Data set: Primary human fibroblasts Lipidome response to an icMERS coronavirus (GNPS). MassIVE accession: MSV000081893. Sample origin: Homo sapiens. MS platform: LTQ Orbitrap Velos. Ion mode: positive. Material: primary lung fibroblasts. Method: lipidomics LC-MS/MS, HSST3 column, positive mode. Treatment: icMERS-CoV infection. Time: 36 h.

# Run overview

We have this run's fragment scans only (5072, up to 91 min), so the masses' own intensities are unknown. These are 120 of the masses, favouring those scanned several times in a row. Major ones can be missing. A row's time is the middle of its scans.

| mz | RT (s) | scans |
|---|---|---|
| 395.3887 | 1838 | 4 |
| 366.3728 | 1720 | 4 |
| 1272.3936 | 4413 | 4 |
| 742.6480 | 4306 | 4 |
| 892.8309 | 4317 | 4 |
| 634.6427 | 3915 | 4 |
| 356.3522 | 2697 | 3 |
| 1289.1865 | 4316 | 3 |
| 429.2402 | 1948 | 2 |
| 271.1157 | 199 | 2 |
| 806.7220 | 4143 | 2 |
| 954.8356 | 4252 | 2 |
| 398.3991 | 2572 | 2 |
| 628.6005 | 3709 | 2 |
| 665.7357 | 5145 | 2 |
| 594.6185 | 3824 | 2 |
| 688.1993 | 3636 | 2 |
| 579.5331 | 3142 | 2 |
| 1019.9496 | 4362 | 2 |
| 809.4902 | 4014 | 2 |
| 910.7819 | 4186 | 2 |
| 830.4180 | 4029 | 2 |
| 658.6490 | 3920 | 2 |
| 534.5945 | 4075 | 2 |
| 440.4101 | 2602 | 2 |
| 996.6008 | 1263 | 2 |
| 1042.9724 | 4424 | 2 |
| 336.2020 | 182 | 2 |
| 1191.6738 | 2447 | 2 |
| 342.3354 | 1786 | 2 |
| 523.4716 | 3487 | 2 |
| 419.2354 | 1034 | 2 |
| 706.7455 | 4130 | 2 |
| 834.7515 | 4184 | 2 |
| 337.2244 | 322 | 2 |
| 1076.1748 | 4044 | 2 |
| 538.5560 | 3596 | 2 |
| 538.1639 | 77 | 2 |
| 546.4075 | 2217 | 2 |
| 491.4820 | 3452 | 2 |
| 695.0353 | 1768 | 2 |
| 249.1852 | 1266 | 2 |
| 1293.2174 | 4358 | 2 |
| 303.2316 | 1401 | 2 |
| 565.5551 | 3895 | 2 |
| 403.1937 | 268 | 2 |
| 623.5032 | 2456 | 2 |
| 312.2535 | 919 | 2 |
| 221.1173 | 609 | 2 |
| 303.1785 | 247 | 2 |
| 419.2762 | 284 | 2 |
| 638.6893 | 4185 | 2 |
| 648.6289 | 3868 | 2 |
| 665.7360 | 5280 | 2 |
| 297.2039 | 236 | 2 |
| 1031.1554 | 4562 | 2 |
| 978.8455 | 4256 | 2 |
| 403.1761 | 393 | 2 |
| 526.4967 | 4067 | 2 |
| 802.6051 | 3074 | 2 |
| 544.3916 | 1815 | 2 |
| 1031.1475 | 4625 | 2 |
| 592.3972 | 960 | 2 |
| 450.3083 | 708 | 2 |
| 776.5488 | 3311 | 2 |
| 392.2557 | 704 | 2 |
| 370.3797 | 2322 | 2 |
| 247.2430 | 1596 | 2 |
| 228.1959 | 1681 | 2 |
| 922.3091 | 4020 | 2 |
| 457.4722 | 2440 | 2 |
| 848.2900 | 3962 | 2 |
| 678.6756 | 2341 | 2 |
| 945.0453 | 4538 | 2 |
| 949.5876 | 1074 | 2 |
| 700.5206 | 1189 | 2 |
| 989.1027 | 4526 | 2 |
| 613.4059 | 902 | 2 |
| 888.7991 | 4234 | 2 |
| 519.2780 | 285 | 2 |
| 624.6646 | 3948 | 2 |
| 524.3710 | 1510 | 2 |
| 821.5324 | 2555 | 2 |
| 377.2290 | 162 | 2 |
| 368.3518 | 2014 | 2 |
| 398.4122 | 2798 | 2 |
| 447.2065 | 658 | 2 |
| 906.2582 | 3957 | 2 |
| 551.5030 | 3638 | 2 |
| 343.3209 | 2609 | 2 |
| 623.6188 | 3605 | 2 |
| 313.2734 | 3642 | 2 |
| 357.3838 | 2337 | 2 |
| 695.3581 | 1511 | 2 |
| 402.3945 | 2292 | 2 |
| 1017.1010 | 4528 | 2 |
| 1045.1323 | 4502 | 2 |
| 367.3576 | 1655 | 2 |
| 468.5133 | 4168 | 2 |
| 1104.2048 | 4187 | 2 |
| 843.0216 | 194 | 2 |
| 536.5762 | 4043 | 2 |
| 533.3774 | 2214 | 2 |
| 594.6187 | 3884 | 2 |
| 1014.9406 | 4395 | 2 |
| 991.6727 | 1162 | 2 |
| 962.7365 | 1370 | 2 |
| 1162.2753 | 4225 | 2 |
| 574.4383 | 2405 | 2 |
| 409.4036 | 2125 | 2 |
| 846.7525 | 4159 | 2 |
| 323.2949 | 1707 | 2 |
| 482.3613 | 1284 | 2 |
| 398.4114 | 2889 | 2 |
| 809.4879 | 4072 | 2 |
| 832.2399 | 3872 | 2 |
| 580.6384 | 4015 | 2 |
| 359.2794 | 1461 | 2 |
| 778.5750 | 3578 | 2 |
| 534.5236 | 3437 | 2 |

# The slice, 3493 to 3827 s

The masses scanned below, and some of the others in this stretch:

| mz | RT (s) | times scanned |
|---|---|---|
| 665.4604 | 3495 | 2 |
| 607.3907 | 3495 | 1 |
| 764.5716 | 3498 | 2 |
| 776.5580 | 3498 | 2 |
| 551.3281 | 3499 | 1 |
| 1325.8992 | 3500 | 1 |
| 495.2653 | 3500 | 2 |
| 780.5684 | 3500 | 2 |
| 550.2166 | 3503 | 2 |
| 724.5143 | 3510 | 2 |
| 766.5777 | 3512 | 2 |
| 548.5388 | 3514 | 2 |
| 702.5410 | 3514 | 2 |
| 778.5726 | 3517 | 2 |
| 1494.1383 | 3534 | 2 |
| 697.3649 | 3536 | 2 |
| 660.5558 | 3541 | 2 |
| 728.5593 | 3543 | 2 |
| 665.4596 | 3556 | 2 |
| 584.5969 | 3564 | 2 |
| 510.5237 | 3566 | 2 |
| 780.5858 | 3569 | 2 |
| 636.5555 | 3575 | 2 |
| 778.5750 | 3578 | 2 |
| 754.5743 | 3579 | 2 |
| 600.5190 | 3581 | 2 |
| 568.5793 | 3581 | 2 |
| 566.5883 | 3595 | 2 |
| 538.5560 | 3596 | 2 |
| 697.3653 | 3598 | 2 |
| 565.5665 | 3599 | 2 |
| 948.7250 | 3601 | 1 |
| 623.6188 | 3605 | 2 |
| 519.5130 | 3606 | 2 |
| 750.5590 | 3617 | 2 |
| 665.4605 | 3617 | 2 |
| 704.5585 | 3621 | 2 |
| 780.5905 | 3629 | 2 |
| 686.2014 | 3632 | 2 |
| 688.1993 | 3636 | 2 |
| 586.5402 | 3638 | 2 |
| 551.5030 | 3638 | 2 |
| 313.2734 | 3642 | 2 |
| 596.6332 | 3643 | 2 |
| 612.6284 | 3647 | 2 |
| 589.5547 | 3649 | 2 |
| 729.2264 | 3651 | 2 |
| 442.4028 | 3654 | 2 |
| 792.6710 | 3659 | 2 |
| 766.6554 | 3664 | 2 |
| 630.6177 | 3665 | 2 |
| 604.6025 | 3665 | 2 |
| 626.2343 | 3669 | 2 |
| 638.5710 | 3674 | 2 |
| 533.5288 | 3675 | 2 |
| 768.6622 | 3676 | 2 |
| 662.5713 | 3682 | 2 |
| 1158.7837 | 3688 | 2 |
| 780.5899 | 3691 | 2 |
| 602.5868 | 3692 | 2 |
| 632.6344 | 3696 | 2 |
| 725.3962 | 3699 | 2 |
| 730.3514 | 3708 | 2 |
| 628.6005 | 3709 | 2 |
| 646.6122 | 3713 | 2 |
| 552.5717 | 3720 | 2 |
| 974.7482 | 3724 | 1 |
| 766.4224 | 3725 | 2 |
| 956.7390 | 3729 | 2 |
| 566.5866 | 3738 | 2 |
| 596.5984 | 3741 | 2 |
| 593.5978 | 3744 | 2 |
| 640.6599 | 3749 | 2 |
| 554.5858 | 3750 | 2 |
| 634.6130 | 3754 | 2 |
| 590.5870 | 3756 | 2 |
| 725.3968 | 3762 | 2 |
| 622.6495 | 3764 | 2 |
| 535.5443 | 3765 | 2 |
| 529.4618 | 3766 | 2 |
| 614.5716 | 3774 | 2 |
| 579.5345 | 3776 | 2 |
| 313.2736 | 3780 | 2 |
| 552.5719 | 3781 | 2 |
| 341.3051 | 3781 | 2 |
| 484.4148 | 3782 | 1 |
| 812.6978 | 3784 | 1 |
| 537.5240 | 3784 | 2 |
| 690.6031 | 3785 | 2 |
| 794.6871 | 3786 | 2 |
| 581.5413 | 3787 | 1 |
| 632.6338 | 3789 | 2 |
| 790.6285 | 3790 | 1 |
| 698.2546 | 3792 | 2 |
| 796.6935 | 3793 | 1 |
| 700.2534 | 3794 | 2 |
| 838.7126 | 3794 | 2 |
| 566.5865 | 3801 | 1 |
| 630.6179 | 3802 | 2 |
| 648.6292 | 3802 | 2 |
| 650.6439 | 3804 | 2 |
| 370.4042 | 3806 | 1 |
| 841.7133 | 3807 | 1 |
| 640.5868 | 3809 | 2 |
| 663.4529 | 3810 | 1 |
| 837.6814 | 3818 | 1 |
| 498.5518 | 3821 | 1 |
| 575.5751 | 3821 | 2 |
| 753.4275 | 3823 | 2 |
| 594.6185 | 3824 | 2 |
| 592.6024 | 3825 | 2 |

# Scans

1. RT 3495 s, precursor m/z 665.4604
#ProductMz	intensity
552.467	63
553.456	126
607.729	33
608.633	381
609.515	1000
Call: Ion formula probably C42H64O4P+. What was isolated is the M+2 isotope of that ion.

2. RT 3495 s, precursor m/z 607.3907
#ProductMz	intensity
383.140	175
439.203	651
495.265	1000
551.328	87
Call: Likely formula C38H55O4P ([M+H]+, ion C38H56O4P+). Class: Organic phosphoric acids and derivatives.
Annotated peaks: 383.140 C22H24O4P+; 439.203 C26H32O4P+; 495.265 C30H40O4P+; 551.328 C34H48O4P+
Possible structures for C38H55O4P [M+H]+ (probability): 16% CC(C)(C)c1ccc(OP(=O)(Oc2ccc(C(C)(C)C)cc2C(C)(C)C)Oc2ccc(C(C)(C)C)cc2C(C)(C)C)cc1 (in silico); 4% (2-tert-butylphenyl) bis(2,4-ditert-butylphenyl) phosphate, CC(C)(C)c1ccc(OP(=O)(Oc2ccccc2C(C)(C)C)Oc2ccc(C(C)(C)C)cc2C(C)(C)C)c(C(C)(C)C)c1; 80% not listed

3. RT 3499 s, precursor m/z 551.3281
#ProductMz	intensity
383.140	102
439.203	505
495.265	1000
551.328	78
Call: Likely formula C34H47O4P ([M+H]+, ion C34H48O4P+).
Annotated peaks: 383.140 C22H24O4P+; 439.203 C26H32O4P+; 495.265 C30H40O4P+; 551.328 precursor
Possible structures for C34H47O4P [M+H]+ (probability): 26% bis(2,4-ditert-butylphenyl) phenyl phosphate, CC(C)(C)c1ccc(OP(=O)(Oc2ccccc2)Oc2ccc(C(C)(C)C)cc2C(C)(C)C)c(C(C)(C)C)c1; 3% CC(C)(C)c1ccc(OP(=O)(Oc2ccc(C(C)(C)C)cc2)Oc2ccc(C(C)(C)C)cc2C(C)(C)C)cc1 (in silico); 71% not listed

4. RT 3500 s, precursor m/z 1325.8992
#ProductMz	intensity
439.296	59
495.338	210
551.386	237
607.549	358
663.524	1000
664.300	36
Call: Ion formula probably C84H127O8P2+. This ion alone may not settle the call. Much of the strong signal is not assigned to this ion.

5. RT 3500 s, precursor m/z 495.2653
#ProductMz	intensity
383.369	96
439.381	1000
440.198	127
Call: The ion is C30H40O4P+. This scan alone may not settle the call. Much of the strong signal is not assigned to this ion.

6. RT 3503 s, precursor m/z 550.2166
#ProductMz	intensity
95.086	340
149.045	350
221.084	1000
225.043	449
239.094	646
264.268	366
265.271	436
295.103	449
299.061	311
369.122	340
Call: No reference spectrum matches. No formula scored well. Small ions: 95.086 C7H11+.

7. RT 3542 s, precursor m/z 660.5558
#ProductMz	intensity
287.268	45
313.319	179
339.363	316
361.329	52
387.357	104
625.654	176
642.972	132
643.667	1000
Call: The ion is C41H74NO5+. This scan alone may not settle the call. Much of the strong signal is not assigned to this ion.

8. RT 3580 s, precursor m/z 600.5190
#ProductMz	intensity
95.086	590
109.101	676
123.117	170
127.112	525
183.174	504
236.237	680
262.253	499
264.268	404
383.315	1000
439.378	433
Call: The ion is C35H70NO6+. Class: Glycerolipids.
Annotated peaks: 95.086 C7H11+; 109.101 C8H13+; 123.117 C9H15+; 127.112 C8H15O+; 183.174 C12H23O+; 236.237 C16H30N+; 262.253 C18H32N+; 264.268 C18H34N+; 383.315 C23H43O4+; 439.378 C27H51O4+

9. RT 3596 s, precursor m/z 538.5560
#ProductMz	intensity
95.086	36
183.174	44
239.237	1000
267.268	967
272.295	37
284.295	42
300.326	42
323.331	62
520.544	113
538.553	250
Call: Likely formula C35H71NO2 ([M+H]+, ion C35H72NO2+).
Annotated peaks: 183.174 C12H23O+; 239.237 C16H31O+; 267.268 C18H35O+; 284.295 C18H38NO+; 300.326 C19H42NO+; 323.331 C22H43O+; 520.544 C35H70NO+; 538.553 precursor

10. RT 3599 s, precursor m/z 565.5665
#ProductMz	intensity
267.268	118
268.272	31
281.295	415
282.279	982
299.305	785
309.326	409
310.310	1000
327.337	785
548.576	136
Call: Likely formula C36H72N2O2 ([M+H]+, ion C36H73N2O2+).
Annotated peaks: 267.268 C18H35O+; 281.295 C18H37N2+; 282.279 C18H36NO+; 299.305 C18H39N2O+; 309.326 C20H41N2+; 310.310 C20H40NO+; 327.337 C20H43N2O+
Possible structures for C36H72N2O2 [M+H]+ (probability): 53% N-[2-(hexadecanoylamino)ethyl]octadecanamide, CCCCCCCCCCCCCCCCCC(=O)NCCNC(=O)CCCCCCCCCCCCCCC; 47% not listed

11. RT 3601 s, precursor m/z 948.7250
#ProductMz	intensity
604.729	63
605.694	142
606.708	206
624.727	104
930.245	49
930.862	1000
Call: Ion formula probably C52H100NO13+. What was isolated is the M+2 isotope of that ion.

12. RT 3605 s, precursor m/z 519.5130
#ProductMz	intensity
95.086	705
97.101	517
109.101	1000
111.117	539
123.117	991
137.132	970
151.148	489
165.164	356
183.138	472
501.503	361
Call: Likely formula C35H66O2 ([M+H]+, ion C35H67O2+).
Annotated peaks: 95.086 C7H11+; 97.101 C7H13+; 109.101 C8H13+; 111.117 C8H15+; 123.117 C9H15+; 137.132 C10H17+; 151.148 C11H19+; 165.164 C12H21+; 183.138 C11H19O2+; 501.503 C35H65O+
Possible structures for C35H66O2 [M+H]+ (probability): 12% CCCCCCCCCCCCCCCCCCCCCCCCCCCCCCC1=CC(C)OC1=O (in silico); 88% not listed

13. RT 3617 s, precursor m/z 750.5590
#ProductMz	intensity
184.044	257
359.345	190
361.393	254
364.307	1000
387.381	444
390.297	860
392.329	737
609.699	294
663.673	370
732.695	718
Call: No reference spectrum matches. Formula candidates: C40H81NO9P+, score 0.09.

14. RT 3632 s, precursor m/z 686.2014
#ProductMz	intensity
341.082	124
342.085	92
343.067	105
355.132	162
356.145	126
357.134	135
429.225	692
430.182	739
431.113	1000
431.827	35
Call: Reads as siloxane background ion. This scan alone may not settle the call.

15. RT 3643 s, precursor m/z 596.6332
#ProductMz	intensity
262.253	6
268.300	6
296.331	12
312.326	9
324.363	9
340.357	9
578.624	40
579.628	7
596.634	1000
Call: The ion is C39H82NO2+.
Annotated peaks: 268.300 C18H38N+; 296.331 C20H42N+; 312.326 C20H42NO+; 324.363 C22H46N+; 340.357 C22H46NO+; 578.624 C39H80NO+; 596.634 precursor

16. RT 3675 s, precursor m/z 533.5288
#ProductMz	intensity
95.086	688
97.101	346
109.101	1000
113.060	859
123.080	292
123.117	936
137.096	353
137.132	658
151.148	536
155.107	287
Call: The ion is C36H69O2+.
Annotated peaks: 95.086 C7H11+; 97.101 C7H13+; 109.101 C8H13+; 113.060 C6H9O2+; 123.080 C8H11O+; 123.117 C9H15+; 137.096 C9H13O+; 137.132 C10H17+; 151.148 C11H19+; 155.107 C9H15O2+

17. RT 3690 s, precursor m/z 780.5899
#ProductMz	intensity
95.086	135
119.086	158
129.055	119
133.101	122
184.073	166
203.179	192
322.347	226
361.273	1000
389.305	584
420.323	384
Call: The ion is C45H83NO7P+. Class: Glycerophospholipids.
Annotated peaks: 95.086 C7H11+; 119.086 C9H11+; 129.055 C6H9O3+; 133.101 C10H13+; 184.073 C5H15NO4P+; 203.179 C15H23+; 322.347 C22H44N+; 361.273 C23H37O3+; 389.305 C25H41O3+

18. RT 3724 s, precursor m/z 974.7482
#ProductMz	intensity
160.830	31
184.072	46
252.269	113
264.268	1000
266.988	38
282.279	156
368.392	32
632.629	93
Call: Likely formula C54H103NO13 ([M+H]+, ion C54H104NO13+). Class: Sphingolipids.
Annotated peaks: 252.269 C17H34N+; 264.268 C18H34N+; 282.279 C18H36NO+

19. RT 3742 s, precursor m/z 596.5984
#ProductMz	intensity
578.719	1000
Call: The ion is C38H78NO3+. This scan alone may not settle the call.

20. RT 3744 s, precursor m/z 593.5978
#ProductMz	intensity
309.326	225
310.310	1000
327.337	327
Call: Likely formula C38H76N2O2 ([M+H]+, ion C38H77N2O2+). Class: Fatty Acyls.
Annotated peaks: 309.326 C20H41N2+; 310.310 C20H40NO+; 327.337 C20H43N2O+
Possible structures for C38H76N2O2 [M+H]+ (probability): 55% CCCCCCCCCCCCCCCCCC(=O)NCCNC(=O)CCCCCCCCCCCCCCCCC; 45% not listed

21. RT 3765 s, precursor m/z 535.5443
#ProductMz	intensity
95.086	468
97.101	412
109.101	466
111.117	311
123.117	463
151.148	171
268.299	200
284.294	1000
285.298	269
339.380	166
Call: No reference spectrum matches. No formula scored well. Small ions: 151.148 C11H19+, 123.117 C9H15+, 111.117 C8H15+, 109.101 C8H13+, 97.101 C7H13+, 95.086 C7H11+.

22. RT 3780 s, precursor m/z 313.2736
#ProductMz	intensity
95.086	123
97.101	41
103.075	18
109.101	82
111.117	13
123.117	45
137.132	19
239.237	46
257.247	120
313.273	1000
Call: Likely the lipid MG 16:0 (C19H38O4, [M+H-H2O]+).
Annotated peaks: 95.086 C7H11+; 97.101 C7H13+; 103.075 C5H11O2+; 109.101 C8H13+; 111.117 C8H15+; 123.117 C9H15+; 137.132 C10H17+; 239.237 C16H31O+; 257.247 C16H33O2+; 313.273 precursor

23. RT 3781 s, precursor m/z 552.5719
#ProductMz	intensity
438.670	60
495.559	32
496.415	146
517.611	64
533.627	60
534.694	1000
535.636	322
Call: Ion formula probably C36H74NO2+.

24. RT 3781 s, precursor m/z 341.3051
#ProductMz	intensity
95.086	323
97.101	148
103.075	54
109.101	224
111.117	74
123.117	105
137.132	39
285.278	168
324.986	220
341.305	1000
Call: Likely the lipid MG 18:0 (C21H42O4, [M+H-H2O]+).
Annotated peaks: 95.086 C7H11+; 97.101 C7H13+; 103.075 C5H11O2+; 109.101 C8H13+; 111.117 C8H15+; 123.117 C9H15+; 137.132 C10H17+; 285.278 C18H37O2+; 341.305 precursor

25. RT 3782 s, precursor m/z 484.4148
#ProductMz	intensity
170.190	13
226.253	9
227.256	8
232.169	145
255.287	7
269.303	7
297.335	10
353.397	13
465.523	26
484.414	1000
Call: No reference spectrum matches. Formula candidates: C32H54NO2+, score 0.57. The first would be C32H53NO2 as [M+H]+. Under C32H54NO2+: assigned ions: 232.169 C15H22NO+, 226.253 C15H32N+, 170.190 C11H24N+.

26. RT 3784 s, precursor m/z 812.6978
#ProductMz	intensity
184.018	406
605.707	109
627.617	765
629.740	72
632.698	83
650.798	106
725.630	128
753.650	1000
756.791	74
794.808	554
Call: Likely formula C48H93NO8 ([M+H]+, ion C48H94NO8+). This scan alone may not settle the call.
Annotated peaks: 725.630 C44H85O7+

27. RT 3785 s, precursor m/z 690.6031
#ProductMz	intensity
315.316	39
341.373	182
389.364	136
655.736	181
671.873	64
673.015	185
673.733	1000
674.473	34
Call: The ion is C43H80NO5+. This scan alone may not settle the call. Much of the strong signal is not assigned to this ion.

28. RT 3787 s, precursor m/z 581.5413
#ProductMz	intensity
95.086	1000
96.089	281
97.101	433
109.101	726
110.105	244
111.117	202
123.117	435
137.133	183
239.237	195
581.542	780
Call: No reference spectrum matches. Formula candidates: C39H69N2O+, score 0.10. Small ions: 137.133 C10H17+, 123.117 C9H15+, 111.117 C8H15+, 109.101 C8H13+, 97.101 C7H13+, 95.086 C7H11+.

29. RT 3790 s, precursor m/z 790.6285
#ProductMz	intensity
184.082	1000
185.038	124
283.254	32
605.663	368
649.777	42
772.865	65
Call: The ion is C44H89NO8P+.

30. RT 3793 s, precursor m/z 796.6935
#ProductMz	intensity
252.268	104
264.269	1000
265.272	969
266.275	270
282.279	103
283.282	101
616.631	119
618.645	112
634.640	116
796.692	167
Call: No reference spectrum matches. No formula scored well. Precursor loses C6H10O5 to 634.640, C6H12O6 to 616.631.

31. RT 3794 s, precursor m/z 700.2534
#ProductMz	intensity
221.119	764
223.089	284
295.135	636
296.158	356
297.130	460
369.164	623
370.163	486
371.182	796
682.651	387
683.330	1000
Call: Reads as siloxane background ion. This scan alone may not settle the call.

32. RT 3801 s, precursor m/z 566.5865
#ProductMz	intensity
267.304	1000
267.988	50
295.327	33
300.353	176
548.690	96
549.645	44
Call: The ion is C37H76NO2+. This scan alone may not settle the call.
Annotated peaks: 267.304 C19H39+

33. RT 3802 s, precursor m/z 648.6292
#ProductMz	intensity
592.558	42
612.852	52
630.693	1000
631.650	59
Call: The ion is C42H82NO3+. This scan alone may not settle the call. Much of the strong signal is not assigned to this ion.

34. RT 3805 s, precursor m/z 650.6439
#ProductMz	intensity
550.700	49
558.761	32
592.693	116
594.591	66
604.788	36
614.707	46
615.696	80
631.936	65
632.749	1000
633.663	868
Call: Ion formula probably C42H84NO3+. This scan alone may not settle the call. Much of the strong signal is not assigned to this ion.

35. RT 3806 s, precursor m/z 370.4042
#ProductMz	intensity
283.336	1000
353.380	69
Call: The ion is C24H52NO+. This scan alone may not settle the call.
Annotated peaks: 283.336 C20H43+

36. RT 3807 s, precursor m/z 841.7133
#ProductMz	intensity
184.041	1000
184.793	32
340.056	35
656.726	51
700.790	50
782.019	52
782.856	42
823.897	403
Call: [M+H]+ of SM 44:2;O2, C49H97N2O6P. This scan alone may not settle the call.

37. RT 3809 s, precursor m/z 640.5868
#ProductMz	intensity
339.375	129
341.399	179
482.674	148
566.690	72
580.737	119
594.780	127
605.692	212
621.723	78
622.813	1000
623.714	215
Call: Ion formula probably C39H78NO5+. Much of the strong signal is not assigned to this ion.

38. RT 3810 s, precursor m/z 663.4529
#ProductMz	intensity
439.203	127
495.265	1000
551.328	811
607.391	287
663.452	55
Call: Likely Tris(2,4-di-tert-butylphenyl)phosphate, CC(C)(C)c1ccc(OP(=O)(Oc2ccc(C(C)(C)C)cc2C(C)(C)C)Oc2ccc(C(C)(C)C)cc2C(C)(C)C)c(C(C)(C)C)c1 or a close isomer (C42H63O4P, [M+H]+). Class: Organic phosphoric acids and derivatives.
Annotated peaks: 439.203 C26H32O4P+; 495.265 C30H40O4P+; 551.328 C34H48O4P+; 607.391 C38H56O4P+; 663.452 precursor
Possible structures for C42H63O4P [M+H]+ (probability): 40% Tris(2,4-di-tert-butylphenyl)phosphate, CC(C)(C)c1ccc(OP(=O)(Oc2ccc(C(C)(C)C)cc2C(C)(C)C)Oc2ccc(C(C)(C)C)cc2C(C)(C)C)c(C(C)(C)C)c1; 4% tris(3,5-ditert-butylphenyl) phosphate, CC(C)(C)c1cc(OP(=O)(Oc2cc(C(C)(C)C)cc(C(C)(C)C)c2)Oc2cc(C(C)(C)C)cc(C(C)(C)C)c2)cc(C(C)(C)C)c1; 56% not listed

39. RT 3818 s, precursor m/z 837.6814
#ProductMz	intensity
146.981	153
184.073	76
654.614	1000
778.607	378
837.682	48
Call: Likely the lipid SM 42:1;O2 (C47H95N2O6P, [M+Na]+).
Annotated peaks: 146.981 C2H5NaO4P+; 778.607 C44H86NNaO6P+; 837.682 precursor

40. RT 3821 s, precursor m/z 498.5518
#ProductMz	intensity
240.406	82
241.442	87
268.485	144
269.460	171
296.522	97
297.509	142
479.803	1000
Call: Reads as inorganic or metal-containing ion. This scan alone may not settle the call.

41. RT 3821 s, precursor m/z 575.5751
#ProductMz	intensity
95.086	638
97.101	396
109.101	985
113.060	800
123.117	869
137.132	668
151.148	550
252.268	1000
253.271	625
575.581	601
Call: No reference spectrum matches. No formula scored well. Small ions: 151.148 C11H19+, 137.132 C10H17+, 123.117 C9H15+, 109.101 C8H13+, 97.101 C7H13+, 95.086 C7H11+.

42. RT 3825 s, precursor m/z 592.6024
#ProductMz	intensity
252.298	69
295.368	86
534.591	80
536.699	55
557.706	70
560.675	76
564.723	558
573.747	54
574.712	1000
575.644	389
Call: The ion is C39H78NO2+. This scan alone may not settle the call.

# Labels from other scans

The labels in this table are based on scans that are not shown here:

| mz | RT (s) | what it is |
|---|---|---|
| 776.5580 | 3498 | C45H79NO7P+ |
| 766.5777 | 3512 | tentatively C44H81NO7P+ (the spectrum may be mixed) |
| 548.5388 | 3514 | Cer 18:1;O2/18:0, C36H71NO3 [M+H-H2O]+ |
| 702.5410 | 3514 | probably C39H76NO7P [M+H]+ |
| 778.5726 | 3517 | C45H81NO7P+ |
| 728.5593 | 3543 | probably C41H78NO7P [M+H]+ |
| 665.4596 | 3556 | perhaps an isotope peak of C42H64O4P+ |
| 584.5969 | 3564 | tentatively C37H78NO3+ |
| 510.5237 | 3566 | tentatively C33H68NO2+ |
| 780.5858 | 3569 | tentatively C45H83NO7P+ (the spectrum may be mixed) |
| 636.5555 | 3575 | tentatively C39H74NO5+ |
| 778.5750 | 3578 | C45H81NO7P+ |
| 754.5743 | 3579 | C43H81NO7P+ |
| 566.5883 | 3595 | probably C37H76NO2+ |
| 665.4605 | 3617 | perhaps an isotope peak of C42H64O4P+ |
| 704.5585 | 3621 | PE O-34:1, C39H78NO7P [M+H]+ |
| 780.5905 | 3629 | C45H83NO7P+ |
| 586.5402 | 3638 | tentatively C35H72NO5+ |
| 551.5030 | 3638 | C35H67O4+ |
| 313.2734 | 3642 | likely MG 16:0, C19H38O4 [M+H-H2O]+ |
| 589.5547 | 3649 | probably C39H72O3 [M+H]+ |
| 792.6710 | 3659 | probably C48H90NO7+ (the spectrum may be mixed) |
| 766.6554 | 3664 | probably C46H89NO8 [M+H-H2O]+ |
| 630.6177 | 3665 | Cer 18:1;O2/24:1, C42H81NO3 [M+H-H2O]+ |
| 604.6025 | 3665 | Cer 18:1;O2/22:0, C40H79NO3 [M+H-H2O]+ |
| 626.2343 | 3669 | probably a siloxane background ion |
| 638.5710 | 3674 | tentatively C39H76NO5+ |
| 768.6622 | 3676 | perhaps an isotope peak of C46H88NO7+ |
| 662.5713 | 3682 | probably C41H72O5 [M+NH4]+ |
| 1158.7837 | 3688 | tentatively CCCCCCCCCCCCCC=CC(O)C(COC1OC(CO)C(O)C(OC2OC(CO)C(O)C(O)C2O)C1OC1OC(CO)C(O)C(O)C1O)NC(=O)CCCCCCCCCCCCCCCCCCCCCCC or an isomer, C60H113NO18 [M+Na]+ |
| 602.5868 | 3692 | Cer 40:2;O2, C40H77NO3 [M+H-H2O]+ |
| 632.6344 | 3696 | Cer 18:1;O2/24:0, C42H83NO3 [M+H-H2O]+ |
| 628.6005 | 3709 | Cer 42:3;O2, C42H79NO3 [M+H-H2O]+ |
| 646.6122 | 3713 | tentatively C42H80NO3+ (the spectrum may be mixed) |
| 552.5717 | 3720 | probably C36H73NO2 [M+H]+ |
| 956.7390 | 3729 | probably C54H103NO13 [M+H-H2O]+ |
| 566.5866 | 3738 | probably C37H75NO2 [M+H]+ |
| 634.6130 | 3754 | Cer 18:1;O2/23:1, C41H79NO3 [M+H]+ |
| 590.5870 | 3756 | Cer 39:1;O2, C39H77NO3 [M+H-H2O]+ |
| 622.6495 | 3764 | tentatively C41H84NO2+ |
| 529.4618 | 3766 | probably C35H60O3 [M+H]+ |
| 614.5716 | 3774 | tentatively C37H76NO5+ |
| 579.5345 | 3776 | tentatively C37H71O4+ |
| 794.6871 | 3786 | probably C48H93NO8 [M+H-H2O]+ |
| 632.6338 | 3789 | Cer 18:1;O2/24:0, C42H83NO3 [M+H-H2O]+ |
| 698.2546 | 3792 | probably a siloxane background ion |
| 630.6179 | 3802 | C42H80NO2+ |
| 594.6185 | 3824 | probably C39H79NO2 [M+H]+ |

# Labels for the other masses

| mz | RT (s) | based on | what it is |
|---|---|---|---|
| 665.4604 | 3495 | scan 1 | perhaps an isotope peak of C42H64O4P+ |
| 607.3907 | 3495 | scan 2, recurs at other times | probably C38H55O4P [M+H]+ (perhaps background, or a peak's tail) |
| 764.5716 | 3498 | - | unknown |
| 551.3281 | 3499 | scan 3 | probably C34H47O4P [M+H]+ |
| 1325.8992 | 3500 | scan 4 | tentatively C84H127O8P2+ (the spectrum may be mixed) |
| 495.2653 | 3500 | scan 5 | probably C30H40O4P+ (the spectrum may be mixed) |
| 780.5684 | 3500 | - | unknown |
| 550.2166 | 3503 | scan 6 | unknown |
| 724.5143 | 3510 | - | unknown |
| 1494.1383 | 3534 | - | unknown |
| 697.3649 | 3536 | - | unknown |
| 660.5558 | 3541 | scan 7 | probably C41H74NO5+ (the spectrum may be mixed) |
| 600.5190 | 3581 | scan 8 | C35H70NO6+ |
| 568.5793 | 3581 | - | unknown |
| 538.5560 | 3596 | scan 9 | probably C35H71NO2 [M+H]+ |
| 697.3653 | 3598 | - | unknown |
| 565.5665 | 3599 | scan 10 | probably C36H72N2O2 [M+H]+ |
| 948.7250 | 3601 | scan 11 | perhaps an isotope peak of C52H100NO13+ |
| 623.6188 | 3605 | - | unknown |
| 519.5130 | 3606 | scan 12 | probably C35H66O2 [M+H]+ |
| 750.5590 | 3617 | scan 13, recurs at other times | unknown (perhaps background, or a peak's tail) |
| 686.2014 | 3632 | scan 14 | probably a siloxane background ion |
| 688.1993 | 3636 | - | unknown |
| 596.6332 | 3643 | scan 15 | C39H82NO2+ |
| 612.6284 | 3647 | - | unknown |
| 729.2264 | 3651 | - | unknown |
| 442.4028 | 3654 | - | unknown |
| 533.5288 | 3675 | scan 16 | C36H69O2+ |
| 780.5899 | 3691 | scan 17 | C45H83NO7P+ |
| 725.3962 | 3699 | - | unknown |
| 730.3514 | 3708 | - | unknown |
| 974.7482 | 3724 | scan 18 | probably C54H103NO13 [M+H]+ |
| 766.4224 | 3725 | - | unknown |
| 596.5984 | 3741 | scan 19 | probably C38H78NO3+ |
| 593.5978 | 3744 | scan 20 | probably C38H76N2O2 [M+H]+ |
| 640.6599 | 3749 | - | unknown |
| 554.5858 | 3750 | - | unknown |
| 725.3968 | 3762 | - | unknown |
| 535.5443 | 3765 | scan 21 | unknown |
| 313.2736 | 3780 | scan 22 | likely MG 16:0, C19H38O4 [M+H-H2O]+ |
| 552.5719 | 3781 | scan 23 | tentatively C36H74NO2+ |
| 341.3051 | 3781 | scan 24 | likely MG 18:0, C21H42O4 [M+H-H2O]+ |
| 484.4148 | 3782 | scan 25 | unknown |
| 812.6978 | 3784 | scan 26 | probably C48H93NO8 [M+H]+ |
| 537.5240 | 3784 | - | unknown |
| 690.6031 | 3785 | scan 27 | probably C43H80NO5+ (the spectrum may be mixed) |
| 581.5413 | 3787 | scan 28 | unknown |
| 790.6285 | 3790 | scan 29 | probably C44H89NO8P+ |
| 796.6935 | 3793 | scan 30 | unknown |
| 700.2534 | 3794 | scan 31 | probably a siloxane background ion |
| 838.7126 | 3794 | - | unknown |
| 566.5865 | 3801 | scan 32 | probably C37H76NO2+ |
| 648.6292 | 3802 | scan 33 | probably C42H82NO3+ (the spectrum may be mixed) |
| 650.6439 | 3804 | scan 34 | tentatively C42H84NO3+ (the spectrum may be mixed) |
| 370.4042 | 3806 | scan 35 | probably C24H52NO+ |
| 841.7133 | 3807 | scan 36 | likely SM 44:2;O2, C49H97N2O6P [M+H]+ |
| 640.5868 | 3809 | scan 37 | tentatively C39H78NO5+ (the spectrum may be mixed) |
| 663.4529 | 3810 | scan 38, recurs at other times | likely Tris(2,4-di-tert-butylphenyl)phosphate or an isomer, C42H63O4P [M+H]+, usually a lab contaminant (perhaps background, or a peak's tail) |
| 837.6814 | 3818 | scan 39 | likely SM 42:1;O2, C47H95N2O6P [M+Na]+ |
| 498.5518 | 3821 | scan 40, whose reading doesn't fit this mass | unknown |
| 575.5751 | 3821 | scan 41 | unknown |
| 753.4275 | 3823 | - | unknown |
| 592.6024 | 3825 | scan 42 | probably C39H78NO2+ |